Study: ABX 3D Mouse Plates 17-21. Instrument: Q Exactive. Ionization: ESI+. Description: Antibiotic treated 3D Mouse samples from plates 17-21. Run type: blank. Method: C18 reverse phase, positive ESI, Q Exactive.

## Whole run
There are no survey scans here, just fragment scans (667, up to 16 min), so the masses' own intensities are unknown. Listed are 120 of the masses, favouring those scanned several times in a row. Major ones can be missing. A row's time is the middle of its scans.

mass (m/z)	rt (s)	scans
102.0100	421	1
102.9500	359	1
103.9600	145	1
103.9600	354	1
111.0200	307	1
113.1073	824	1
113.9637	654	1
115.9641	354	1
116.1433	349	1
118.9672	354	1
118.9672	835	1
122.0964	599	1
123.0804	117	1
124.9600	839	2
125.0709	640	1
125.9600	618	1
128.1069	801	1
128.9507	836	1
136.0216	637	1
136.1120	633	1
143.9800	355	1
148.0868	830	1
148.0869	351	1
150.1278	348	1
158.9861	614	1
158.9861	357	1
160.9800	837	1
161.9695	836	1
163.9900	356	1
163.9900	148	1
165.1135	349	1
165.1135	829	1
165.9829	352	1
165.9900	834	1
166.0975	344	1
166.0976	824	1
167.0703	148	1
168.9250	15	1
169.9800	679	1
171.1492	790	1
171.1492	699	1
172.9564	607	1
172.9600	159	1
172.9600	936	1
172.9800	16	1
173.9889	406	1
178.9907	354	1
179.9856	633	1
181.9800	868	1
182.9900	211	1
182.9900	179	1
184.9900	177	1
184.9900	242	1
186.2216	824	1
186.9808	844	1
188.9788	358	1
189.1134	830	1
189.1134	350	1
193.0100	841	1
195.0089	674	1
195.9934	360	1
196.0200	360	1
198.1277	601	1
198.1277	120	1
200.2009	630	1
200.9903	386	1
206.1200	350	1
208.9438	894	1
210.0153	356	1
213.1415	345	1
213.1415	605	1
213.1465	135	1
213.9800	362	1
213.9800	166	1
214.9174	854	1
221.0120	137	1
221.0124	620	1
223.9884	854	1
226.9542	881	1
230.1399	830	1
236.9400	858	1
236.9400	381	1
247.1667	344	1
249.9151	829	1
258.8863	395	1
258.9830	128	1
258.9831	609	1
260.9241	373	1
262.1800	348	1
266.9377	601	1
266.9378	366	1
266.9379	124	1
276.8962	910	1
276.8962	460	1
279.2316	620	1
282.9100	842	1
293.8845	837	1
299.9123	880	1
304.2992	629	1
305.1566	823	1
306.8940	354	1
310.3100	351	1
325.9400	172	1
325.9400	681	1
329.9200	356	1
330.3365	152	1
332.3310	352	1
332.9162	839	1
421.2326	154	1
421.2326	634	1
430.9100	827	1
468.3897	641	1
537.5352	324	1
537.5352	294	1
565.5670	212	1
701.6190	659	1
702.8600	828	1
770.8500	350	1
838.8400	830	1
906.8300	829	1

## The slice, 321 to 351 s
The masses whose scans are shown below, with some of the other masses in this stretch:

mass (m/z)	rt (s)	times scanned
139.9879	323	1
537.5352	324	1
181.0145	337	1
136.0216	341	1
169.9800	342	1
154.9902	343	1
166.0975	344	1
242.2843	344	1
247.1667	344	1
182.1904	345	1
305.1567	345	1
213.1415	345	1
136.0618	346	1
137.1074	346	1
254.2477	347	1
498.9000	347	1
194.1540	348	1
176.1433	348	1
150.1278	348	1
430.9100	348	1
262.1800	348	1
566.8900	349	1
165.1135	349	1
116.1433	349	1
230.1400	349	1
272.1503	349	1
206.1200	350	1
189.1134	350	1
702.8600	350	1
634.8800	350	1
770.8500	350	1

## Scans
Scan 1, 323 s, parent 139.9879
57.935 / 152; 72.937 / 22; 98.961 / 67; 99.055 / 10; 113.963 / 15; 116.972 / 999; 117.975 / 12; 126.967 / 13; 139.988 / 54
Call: Likely inorganic or metal-containing ion.

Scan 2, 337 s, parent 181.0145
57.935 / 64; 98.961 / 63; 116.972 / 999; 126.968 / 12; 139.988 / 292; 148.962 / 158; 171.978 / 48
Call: Likely inorganic or metal-containing ion.

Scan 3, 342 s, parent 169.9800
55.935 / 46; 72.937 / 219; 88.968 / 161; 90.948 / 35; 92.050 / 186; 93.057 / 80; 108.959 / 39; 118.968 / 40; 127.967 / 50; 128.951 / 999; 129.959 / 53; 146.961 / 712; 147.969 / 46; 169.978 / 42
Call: Likely inorganic or metal-containing ion.

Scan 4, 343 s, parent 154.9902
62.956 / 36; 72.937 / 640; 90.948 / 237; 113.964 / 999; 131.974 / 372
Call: Likely inorganic or metal-containing ion.

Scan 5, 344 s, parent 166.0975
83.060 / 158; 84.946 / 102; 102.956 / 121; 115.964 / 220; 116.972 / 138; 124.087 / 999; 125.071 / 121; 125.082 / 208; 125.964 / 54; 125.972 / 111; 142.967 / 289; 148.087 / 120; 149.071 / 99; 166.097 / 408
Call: Likely formula C8H11N3O ([M+H]+, ion C8H12N3O+).
Fragment ions: m/z 83.060 C4H7N2+ (C4H5NO lost); m/z 124.087 C6H10N3+ (C2H2O lost); m/z 125.071 C6H9N2O+ (C2H3N lost); m/z 148.087 C8H10N3+ (H2O lost); m/z 149.071 C8H9N2O+ (NH3 lost); m/z 166.097 C8H12N3O+ (precursor)

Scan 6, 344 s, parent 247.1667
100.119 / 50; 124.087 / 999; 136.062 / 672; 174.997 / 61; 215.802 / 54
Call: Likely formula C6H9N3 ([2M+H]+, ion C12H19N6+). This ion alone may not settle the call.
Fragment ions: m/z 124.087 C6H10N3+; m/z 136.062 C5H6N5+

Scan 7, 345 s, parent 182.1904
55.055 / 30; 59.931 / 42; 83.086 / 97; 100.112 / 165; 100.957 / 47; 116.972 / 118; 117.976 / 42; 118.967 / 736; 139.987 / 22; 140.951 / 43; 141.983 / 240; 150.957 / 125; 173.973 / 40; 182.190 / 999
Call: Ion formula C12H24N+; adduct and structure open. Much of the strong signal is not assigned to this ion.

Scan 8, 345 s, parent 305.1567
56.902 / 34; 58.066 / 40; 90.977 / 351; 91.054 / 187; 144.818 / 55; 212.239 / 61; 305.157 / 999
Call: Unknown.

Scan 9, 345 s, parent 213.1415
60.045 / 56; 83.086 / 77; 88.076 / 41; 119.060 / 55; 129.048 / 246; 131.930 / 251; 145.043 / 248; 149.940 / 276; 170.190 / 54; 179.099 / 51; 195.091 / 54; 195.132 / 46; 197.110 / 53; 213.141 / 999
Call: Losses from the precursor: H2O to 195.132.

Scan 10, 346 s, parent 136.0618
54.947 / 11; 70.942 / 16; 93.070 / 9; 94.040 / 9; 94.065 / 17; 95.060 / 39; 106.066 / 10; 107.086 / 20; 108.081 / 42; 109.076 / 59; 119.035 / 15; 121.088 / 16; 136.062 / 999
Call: Ion formula C5H6N5+; adduct and structure open.

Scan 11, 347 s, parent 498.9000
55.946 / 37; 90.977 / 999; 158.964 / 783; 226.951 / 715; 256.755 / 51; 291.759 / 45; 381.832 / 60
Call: Likely salt cluster ion.

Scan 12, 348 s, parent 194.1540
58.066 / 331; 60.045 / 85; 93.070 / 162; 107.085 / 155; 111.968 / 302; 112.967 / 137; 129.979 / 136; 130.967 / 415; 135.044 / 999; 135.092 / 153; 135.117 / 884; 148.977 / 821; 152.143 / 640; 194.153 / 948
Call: Likely formula C12H19NO ([M+H]+, ion C12H20NO+).

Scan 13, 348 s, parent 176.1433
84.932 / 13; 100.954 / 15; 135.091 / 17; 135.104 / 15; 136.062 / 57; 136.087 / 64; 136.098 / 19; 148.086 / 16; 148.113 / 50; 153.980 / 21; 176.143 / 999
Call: Best ion formula, uncertain: C12H18N+. A better scan would help confirm this.

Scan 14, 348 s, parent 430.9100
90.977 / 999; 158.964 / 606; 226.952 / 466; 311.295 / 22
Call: Likely salt cluster ion.

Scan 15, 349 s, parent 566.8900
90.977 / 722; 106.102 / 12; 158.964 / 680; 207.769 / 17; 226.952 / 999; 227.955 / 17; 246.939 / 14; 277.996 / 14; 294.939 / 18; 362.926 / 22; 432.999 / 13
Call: Likely salt cluster ion.

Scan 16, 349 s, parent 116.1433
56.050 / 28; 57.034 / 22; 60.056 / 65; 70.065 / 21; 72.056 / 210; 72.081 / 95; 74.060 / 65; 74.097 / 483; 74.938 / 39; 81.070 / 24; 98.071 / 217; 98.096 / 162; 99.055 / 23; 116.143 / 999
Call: Likely formula C7H17N ([M+H]+, ion C7H18N+).

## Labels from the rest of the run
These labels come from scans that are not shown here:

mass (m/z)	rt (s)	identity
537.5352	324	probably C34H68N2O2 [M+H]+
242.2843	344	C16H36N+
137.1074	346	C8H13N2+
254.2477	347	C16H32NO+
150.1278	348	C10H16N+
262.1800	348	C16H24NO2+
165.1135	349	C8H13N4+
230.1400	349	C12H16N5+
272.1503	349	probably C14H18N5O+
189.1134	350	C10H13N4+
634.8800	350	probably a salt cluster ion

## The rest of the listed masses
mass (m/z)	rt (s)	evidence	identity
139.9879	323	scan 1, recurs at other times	probably an inorganic or metal-containing ion (perhaps background, or a peak's tail)
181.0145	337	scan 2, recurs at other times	probably an inorganic or metal-containing ion (perhaps background, or a peak's tail)
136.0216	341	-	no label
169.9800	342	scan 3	probably an inorganic or metal-containing ion
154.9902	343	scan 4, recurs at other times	probably an inorganic or metal-containing ion (perhaps background, or a peak's tail)
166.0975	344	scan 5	probably C8H11N3O [M+H]+
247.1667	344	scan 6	probably C6H9N3 [2M+H]+
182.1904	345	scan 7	probably C12H24N+ (the spectrum may be mixed)
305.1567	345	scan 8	no label
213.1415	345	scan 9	no label
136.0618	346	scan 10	probably C5H6N5+
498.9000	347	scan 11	probably a salt cluster ion
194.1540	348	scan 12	probably C12H19NO [M+H]+
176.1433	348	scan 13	tentatively C12H18N+
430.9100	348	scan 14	probably a salt cluster ion
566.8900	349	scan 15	probably a salt cluster ion
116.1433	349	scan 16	probably C7H17N [M+H]+
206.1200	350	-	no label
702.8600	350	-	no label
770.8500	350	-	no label